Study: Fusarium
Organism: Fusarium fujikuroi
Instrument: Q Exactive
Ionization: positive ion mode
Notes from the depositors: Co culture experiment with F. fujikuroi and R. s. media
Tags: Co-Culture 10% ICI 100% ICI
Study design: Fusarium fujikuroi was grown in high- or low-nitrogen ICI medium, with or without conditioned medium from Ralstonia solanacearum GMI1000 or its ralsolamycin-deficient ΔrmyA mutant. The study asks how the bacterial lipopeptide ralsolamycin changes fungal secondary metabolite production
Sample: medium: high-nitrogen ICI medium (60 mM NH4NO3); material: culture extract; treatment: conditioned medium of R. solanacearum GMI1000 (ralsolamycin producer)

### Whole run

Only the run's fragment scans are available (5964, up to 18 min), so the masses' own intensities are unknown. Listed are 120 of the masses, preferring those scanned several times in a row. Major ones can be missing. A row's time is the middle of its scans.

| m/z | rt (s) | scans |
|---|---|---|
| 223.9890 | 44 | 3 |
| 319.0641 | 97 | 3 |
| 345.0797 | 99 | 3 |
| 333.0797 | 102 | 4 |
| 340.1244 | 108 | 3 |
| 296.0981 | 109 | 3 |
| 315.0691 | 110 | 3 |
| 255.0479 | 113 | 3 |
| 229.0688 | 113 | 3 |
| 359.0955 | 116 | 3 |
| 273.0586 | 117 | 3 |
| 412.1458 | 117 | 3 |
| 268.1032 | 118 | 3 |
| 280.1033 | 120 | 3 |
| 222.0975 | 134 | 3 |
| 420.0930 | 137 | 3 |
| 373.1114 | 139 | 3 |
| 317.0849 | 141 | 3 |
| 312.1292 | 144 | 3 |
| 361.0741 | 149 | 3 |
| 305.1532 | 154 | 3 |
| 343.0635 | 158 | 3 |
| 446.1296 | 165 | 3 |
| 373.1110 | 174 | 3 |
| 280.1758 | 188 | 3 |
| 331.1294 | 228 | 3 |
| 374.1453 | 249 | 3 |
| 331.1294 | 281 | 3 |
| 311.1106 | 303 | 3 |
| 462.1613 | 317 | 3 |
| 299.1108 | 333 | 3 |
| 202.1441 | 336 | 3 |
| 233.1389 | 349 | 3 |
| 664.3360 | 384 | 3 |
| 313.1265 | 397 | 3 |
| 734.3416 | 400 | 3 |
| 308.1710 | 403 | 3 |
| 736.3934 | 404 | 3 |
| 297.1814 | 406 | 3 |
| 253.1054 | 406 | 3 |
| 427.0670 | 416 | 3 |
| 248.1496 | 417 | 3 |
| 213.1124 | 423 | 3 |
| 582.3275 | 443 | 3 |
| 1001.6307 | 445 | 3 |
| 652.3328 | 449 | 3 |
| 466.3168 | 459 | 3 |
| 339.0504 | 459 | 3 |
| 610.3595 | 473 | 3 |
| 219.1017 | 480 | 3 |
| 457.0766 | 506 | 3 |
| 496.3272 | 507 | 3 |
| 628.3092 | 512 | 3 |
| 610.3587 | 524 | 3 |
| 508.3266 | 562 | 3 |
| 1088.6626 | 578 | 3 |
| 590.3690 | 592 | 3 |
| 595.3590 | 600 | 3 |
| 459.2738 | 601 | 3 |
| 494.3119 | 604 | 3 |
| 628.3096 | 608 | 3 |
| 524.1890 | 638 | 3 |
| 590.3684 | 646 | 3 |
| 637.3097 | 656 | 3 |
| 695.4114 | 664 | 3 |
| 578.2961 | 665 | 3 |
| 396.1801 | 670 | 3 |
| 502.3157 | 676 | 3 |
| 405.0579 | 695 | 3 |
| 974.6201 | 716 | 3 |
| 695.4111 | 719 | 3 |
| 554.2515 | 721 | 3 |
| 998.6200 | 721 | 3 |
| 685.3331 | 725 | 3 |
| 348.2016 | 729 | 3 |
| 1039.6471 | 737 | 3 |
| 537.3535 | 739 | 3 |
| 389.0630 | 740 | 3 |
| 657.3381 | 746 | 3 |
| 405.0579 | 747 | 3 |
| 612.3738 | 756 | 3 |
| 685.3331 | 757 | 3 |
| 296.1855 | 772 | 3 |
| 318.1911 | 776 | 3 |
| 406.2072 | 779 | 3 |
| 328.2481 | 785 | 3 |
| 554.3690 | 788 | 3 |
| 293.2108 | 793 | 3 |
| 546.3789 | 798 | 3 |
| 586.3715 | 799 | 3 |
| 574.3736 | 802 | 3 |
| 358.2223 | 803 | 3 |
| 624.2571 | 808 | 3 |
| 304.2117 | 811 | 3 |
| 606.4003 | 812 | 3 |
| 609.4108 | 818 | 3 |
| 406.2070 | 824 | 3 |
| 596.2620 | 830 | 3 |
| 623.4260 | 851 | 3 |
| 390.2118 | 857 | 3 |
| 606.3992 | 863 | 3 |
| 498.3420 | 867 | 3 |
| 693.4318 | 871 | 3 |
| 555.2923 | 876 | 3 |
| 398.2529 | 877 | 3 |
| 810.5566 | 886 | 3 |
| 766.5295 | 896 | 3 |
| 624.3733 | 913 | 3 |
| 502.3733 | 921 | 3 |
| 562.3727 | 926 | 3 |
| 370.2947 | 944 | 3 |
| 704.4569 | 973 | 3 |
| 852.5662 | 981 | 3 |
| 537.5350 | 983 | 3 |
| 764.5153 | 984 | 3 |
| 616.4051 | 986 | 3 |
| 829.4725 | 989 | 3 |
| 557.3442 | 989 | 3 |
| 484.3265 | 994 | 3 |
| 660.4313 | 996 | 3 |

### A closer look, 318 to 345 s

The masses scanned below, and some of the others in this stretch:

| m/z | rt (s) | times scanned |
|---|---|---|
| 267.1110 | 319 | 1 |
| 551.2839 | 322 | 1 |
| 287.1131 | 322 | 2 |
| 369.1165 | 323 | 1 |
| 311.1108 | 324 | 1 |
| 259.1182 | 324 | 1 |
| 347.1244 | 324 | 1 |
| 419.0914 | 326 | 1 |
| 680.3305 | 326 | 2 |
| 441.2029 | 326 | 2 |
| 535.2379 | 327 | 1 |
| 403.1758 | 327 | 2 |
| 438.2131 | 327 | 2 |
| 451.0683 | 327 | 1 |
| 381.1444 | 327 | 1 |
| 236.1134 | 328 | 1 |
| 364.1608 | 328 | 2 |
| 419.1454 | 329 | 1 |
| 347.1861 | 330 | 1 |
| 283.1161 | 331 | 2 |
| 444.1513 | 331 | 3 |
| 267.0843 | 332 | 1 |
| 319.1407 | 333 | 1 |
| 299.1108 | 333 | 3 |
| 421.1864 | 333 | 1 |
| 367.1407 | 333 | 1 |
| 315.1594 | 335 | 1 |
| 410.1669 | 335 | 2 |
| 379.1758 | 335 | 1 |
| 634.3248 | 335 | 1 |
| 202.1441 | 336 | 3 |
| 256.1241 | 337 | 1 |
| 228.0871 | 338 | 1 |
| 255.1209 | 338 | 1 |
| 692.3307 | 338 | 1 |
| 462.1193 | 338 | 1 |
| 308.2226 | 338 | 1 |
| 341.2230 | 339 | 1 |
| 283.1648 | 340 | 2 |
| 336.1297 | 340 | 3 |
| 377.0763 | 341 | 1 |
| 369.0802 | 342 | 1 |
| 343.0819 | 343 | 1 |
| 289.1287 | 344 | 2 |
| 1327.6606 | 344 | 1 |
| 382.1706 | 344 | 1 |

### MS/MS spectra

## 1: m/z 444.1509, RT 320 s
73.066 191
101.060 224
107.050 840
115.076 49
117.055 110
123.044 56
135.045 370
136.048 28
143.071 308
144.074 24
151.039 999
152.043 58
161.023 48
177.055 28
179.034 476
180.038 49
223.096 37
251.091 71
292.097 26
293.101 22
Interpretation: Fragments with one fitting formula: 123.044 C7H7O2+, 117.055 C5H9O3+, 107.050 C7H7O+, 101.060 C5H9O2+.

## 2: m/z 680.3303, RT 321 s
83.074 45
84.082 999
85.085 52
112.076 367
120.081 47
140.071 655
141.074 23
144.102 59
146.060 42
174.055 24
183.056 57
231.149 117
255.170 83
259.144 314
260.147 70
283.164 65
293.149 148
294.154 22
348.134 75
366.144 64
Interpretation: Fragments with one fitting formula: 144.102 C7H14NO2+, 140.071 C7H10NO2+, 112.076 C6H10NO+, 84.082 C5H10N+.

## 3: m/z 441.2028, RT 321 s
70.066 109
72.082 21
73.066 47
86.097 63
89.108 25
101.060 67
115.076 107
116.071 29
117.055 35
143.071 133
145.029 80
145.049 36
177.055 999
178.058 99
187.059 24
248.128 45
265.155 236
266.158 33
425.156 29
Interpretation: [M+H]+ of C24H28N2O6: Diferuloyl putrescine, COc1cc(C=CC(=O)NCCCCNC(=O)C=Cc2ccc(O)c(OC)c2)ccc1O. Confidence 0.91.
Annotated peaks: 70.066: C4H8N+; 73.066: C4H9O+; 86.097: C5H12N+; 101.060: C5H9O2+; 115.076: C6H11O2+; 145.029: C9H5O2+; 177.055: C10H9O3+ feruloyl acylium; 248.128: C14H18NO3+ (piece *CCCCNC(=O)C=Cc1ccc(O)c(OC)c1); 265.155: C14H21N2O3+ (piece *NCCCCNC(=O)C=Cc1ccc(O)c(OC)c1)
Candidates for C24H28N2O6 [M+H]+, with the chance of each: Diferuloyl putrescine, COc1cc(C=CC(=O)NCCCCNC(=O)C=Cc2ccc(O)c(OC)c2)ccc1O: 0.91; none of these: 0.09

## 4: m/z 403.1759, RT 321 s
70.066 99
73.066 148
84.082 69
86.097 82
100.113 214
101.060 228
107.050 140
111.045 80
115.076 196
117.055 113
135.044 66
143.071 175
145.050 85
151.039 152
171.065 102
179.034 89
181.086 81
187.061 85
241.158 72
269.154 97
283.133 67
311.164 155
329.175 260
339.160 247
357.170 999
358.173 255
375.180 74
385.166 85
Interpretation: Fragments with one fitting formula: 117.055 C5H9O3+, 115.076 C6H11O2+, 111.045 C6H7O2+, 107.050 C7H7O+, 101.060 C5H9O2+, 100.113 C6H14N+, 86.097 C5H12N+, 84.082 C5H10N+.

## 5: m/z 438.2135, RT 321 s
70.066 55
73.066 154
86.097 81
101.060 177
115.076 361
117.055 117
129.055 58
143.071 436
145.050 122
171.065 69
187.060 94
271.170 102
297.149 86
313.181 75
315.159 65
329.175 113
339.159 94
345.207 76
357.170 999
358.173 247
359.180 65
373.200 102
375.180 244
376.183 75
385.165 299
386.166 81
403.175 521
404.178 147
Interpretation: Ion formula probably C22H32NO8+. Confidence 0.65.
Annotated peaks: 73.066: C4H9O+; 101.060: C5H9O2+; 115.076: C6H11O2+; 117.055: C5H9O3+; 129.055: C6H9O3+; 145.050: C6H9O4+; 171.065: C8H11O4+; 187.060: C8H11O5+; 271.170: C18H23O2+; 297.149: C19H21O3+; 313.181: C20H25O3+; 315.159: C19H23O4+; 329.175: C20H25O4+; 339.159: C21H23O4+; 345.207: C21H29O4+ loss of CH3NO4; 357.170: C21H25O5+; 385.165: C22H25O6+ loss of 2 H2O + NH3; 403.175: C22H27O7+ loss of H2O + NH3
Candidates for C22H28O8 [M+NH4]+, with the chance of each: Castaneiolide, CCCCCC1CC2=C(C(=O)OC2=O)C(O)C(O)(CCCC)CC2=C1C(=O)OC2=O: 0.10; CCCCCC1CC2=C(C(=O)OC2=O)C(O)C(O)C(CCCC)C2=C1C(=O)OC2=O: 0.06; none of these: 0.84

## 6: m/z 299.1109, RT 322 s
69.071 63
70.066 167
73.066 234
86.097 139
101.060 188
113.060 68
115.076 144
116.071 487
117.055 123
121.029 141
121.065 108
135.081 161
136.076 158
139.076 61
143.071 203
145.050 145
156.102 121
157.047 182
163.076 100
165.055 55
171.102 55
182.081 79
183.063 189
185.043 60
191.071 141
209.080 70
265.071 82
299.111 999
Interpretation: Fragments with one fitting formula: 135.081 C9H11O+, 121.065 C8H9O+, 117.055 C5H9O3+, 116.071 C5H10NO2+, 115.076 C6H11O2+, 113.060 C6H9O2+, 101.060 C5H9O2+, 86.097 C5H12N+.

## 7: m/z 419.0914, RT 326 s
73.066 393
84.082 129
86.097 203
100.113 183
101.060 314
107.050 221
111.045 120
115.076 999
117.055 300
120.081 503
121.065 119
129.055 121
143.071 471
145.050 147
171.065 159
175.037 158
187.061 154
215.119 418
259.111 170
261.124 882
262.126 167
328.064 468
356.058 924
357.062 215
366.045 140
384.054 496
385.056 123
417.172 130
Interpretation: Fragments with one fitting formula: 129.055 C6H9O3+, 121.065 C8H9O+, 120.081 C8H10N+, 117.055 C5H9O3+, 115.076 C6H11O2+, 111.045 C6H7O2+, 107.050 C7H7O+, 101.060 C5H9O2+, 100.113 C6H14N+, 86.097 C5H12N+, 84.082 C5H10N+.

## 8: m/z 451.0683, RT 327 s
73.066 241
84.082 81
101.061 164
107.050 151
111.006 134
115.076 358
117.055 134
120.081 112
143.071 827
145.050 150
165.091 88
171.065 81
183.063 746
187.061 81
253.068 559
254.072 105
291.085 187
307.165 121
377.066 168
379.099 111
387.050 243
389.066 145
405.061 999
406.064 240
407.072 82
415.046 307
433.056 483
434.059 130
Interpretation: Formula candidates: C19H14F3N4O4S+ 0.25. Fragments with one fitting formula: 120.081 C8H10N+, 117.055 C5H9O3+, 115.076 C6H11O2+, 107.050 C7H7O+, 101.061 C5H9O2+, 84.082 C5H10N+.

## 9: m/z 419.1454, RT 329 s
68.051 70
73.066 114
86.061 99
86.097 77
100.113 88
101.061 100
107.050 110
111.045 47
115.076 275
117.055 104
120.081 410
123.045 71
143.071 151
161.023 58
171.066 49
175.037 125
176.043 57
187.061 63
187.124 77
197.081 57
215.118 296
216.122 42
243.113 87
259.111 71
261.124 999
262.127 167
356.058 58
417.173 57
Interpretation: Formula candidates: C21H27N2O3S2+ 0.58. If right, neutral C21H26N2O3S2, [M+H]+. Under C21H27N2O3S2+: peaks explained: 261.124 C14H17N2O3+, 259.111 C11H19N2O3S+, 243.113 C14H15N2O2+, 215.118 C13H15N2O+, 187.124 C12H15N2+, 187.061 C9H15S2+, 175.037 C6H11N2S2+, 161.023 C9H5O3+, 123.045 C7H7O2+, 120.081 C8H10N+, 117.055 C5H9O3+, 115.076 C6H11O2+, 111.045 C6H7O2+, 107.050 C7H7O+, 101.061 C5H9O2+, 100.113 C6H14N+, 86.097 C5H12N+, 86.061 C4H8NO+, 73.066 C4H9O+, 68.051 C4H6N+.

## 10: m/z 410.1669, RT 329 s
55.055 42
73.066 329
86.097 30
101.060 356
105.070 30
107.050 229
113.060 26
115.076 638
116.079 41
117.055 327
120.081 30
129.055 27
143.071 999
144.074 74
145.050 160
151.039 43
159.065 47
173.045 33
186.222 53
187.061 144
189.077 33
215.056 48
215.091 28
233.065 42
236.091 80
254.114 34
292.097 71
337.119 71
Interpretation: Ion formula probably C16H28NO11+. Confidence 0.65.
Annotated peaks: 55.055: C4H7+; 73.066: C4H9O+; 101.060: C5H9O2+; 107.050: C7H7O+; 115.076: C6H11O2+; 117.055: C5H9O3+; 145.050: C6H9O4+; 151.039: C8H7O3+; 159.065: C7H11O4+; 187.061: C8H11O5+; 215.056: C9H11O6+

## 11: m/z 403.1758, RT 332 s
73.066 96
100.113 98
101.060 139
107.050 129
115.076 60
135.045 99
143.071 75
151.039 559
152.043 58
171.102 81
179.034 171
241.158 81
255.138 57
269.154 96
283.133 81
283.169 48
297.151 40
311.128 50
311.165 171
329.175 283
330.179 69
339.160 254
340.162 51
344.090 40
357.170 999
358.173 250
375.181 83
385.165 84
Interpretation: The ion is best explained as C22H27O7+.
Annotated peaks: 73.066: C4H9O+; 101.060: C5H9O2+; 107.050: C7H7O+; 115.076: C6H11O2+; 135.045: C8H7O2+; 151.039: C8H7O3+; 171.102: C9H15O3+; 179.034: C9H7O4+; 255.138: C17H19O2+; 269.154: C18H21O2+; 283.133: C18H19O3+; 311.128: C19H19O4+ loss of C3H8O3; 311.165: C20H23O3+ loss of C2H4O4; 329.175: C20H25O4+ loss of C2H2O3; 339.160: C21H23O4+ loss of CH2O2 + H2O; 357.170: C21H25O5+ loss of CH2O2; 375.181: C21H27O6+ loss of CO; 385.165: C22H25O6+ loss of H2O

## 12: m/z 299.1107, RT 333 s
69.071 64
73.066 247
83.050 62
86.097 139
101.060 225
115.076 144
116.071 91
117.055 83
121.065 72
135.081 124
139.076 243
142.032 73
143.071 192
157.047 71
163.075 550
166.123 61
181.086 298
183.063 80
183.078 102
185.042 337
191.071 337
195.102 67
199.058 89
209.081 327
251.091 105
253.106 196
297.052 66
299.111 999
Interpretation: Mass differences fit CH2O2 to 253.106. Fragments with one fitting formula: 135.081 C9H11O+, 121.065 C8H9O+, 117.055 C5H9O3+, 116.071 C5H10NO2+, 115.076 C6H11O2+, 101.060 C5H9O2+, 86.097 C5H12N+, 83.050 C5H7O+.

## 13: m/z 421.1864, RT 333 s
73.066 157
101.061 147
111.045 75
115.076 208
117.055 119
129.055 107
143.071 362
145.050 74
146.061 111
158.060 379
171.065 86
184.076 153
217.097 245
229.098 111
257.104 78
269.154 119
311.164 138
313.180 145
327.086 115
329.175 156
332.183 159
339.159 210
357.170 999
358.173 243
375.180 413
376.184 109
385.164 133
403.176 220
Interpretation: Ion formula probably C22H29O8+. This spectrum alone may not be enough to confirm it. Confidence 0.53.
Annotated peaks: 73.066: C4H9O+; 101.061: C5H9O2+; 111.045: C6H7O2+; 115.076: C6H11O2+; 117.055: C5H9O3+; 129.055: C6H9O3+; 145.050: C6H9O4+; 171.065: C8H11O4+; 257.104: C12H17O6+; 269.154: C18H21O2+; 311.164: C20H23O3+; 313.180: C20H25O3+; 329.175: C20H25O4+ loss of C2H4O4; 339.159: C21H23O4+; 357.170: C21H25O5+ loss of CH2O2 + H2O; 375.180: C21H27O6+ loss of CH2O2; 403.176: C22H27O7+ loss of H2O

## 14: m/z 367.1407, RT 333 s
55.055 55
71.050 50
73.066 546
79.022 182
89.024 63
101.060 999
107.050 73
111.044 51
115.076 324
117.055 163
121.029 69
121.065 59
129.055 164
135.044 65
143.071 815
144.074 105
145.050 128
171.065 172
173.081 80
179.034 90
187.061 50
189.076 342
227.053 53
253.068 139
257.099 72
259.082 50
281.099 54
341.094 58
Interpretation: Fragments with one fitting formula: 129.055 C6H9O3+, 121.065 C8H9O+, 117.055 C5H9O3+, 115.076 C6H11O2+, 111.044 C6H7O2+, 107.050 C7H7O+, 101.060 C5H9O2+, 89.024 C3H5O3+.

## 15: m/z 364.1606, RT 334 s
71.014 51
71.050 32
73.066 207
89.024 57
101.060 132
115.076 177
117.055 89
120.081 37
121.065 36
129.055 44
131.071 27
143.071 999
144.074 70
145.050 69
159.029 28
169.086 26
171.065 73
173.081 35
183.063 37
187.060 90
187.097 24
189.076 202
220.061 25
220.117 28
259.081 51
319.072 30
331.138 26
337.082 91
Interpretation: Formula candidates: C15H26NO9+ 0.35. Fragments with one fitting formula: 117.055 C5H9O3+, 115.076 C6H11O2+, 101.060 C5H9O2+, 89.024 C3H5O3+.

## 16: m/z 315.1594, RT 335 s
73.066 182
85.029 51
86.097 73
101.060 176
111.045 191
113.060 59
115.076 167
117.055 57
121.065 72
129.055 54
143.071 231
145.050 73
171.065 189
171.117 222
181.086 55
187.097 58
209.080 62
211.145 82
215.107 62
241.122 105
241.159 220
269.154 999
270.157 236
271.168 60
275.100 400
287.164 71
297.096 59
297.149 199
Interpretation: C19H23O4+; most likely C19H22O4 as [M+H]+. No structure assigned. Confidence 0.82.
Annotated peaks: 73.066: C4H9O+; 85.029: C4H5O2+; 101.060: C5H9O2+; 111.045: C6H7O2+; 113.060: C6H9O2+; 115.076: C6H11O2+; 117.055: C5H9O3+; 121.065: C8H9O+; 129.055: C6H9O3+; 145.050: C6H9O4+; 171.065: C8H11O4+; 171.117: C13H15+; 181.086: C10H13O3+; 187.097: C9H15O4+; 215.107: C14H15O2+; 241.122: C16H17O2+ loss of C3H6O2; 241.159: C17H21O+ loss of C2H2O3; 269.154: C18H21O2+ loss of CH2O2; 287.164: C18H23O3+ loss of CO; 297.149: C19H21O3+ loss of H2O

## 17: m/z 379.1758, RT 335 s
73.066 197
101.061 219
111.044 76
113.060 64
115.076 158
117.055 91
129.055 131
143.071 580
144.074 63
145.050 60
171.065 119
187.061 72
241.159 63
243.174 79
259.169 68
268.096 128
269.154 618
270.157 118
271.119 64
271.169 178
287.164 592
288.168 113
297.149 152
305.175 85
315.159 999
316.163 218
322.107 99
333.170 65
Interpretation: C20H27O7+; most likely C20H26O7 as [M+H]+. No structure assigned. Confidence 0.85.
Annotated peaks: 73.066: C4H9O+; 101.061: C5H9O2+; 111.044: C6H7O2+; 113.060: C6H9O2+; 115.076: C6H11O2+; 117.055: C5H9O3+; 129.055: C6H9O3+; 145.050: C6H9O4+; 171.065: C8H11O4+; 187.061: C8H11O5+; 241.159: C17H21O+; 243.174: C17H23O+; 259.169: C17H23O2+; 269.154: C18H21O2+; 271.119: C13H19O6+; 271.169: C18H23O2+; 287.164: C18H23O3+ loss of C2H4O4; 297.149: C19H21O3+; 305.175: C18H25O4+ loss of C2H2O3; 315.159: C19H23O4+ loss of CH2O2 + H2O; 333.170: C19H25O5+ loss of CH2O2

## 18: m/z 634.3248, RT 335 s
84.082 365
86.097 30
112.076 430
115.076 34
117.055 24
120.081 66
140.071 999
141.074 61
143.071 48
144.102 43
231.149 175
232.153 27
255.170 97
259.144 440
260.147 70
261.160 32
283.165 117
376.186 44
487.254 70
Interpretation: Fragments with one fitting formula: 140.071 C7H10NO2+, 120.081 C8H10N+, 112.076 C6H10NO+, 84.082 C5H10N+.

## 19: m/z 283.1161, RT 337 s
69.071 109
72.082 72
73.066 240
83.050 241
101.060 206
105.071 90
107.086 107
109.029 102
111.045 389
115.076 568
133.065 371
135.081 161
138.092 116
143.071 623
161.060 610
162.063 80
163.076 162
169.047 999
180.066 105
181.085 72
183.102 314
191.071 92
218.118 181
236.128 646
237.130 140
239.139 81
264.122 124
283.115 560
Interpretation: Fragments with one fitting formula: 135.081 C9H11O+, 115.076 C6H11O2+, 111.045 C6H7O2+, 107.086 C8H11+, 105.071 C8H9+, 101.060 C5H9O2+, 83.050 C5H7O+.

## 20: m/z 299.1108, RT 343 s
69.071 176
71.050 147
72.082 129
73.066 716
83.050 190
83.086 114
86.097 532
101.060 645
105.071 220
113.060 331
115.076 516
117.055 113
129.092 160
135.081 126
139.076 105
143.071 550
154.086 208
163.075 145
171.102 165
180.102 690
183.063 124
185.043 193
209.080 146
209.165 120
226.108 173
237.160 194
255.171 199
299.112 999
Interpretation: Fragments with one fitting formula: 135.081 C9H11O+, 129.092 C7H13O2+, 117.055 C5H9O3+, 115.076 C6H11O2+, 113.060 C6H9O2+, 105.071 C8H9+, 101.060 C5H9O2+, 86.097 C5H12N+, 83.086 C6H11+, 83.050 C5H7O+.

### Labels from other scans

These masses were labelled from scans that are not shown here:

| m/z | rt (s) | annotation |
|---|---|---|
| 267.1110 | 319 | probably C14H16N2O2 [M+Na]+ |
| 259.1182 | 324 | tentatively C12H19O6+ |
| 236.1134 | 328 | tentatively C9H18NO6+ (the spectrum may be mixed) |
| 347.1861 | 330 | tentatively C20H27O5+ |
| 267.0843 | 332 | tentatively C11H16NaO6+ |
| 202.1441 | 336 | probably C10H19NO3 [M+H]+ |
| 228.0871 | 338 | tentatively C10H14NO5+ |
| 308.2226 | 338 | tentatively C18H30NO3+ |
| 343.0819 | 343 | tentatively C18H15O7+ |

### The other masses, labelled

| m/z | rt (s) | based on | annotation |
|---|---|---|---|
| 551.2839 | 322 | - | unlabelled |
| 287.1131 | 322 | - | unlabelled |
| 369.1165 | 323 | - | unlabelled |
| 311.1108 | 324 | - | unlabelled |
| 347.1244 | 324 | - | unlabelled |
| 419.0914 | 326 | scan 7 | unlabelled |
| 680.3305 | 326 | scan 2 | unlabelled |
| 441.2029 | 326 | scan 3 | Diferuloyl putrescine, C24H28N2O6 [M+H]+ |
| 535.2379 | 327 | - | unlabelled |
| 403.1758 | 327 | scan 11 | C22H27O7+ |
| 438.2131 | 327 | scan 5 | tentatively C22H32NO8+ |
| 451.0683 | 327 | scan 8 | unlabelled |
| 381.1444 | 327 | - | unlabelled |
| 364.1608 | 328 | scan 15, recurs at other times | unlabelled (perhaps background, or a peak's tail) |
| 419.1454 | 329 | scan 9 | unlabelled |
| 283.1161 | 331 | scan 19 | unlabelled |
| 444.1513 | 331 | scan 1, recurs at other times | unlabelled (perhaps background, or a peak's tail) |
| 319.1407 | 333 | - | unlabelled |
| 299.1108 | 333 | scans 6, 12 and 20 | unlabelled |
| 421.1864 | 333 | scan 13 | tentatively C22H29O8+ |
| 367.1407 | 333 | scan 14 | unlabelled |
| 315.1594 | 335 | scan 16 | probably C19H22O4 [M+H]+ |
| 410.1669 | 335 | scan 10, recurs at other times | tentatively C16H28NO11+ (perhaps background, or a peak's tail) |
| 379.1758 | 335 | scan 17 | probably C20H26O7 [M+H]+ |
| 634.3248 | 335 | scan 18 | unlabelled |
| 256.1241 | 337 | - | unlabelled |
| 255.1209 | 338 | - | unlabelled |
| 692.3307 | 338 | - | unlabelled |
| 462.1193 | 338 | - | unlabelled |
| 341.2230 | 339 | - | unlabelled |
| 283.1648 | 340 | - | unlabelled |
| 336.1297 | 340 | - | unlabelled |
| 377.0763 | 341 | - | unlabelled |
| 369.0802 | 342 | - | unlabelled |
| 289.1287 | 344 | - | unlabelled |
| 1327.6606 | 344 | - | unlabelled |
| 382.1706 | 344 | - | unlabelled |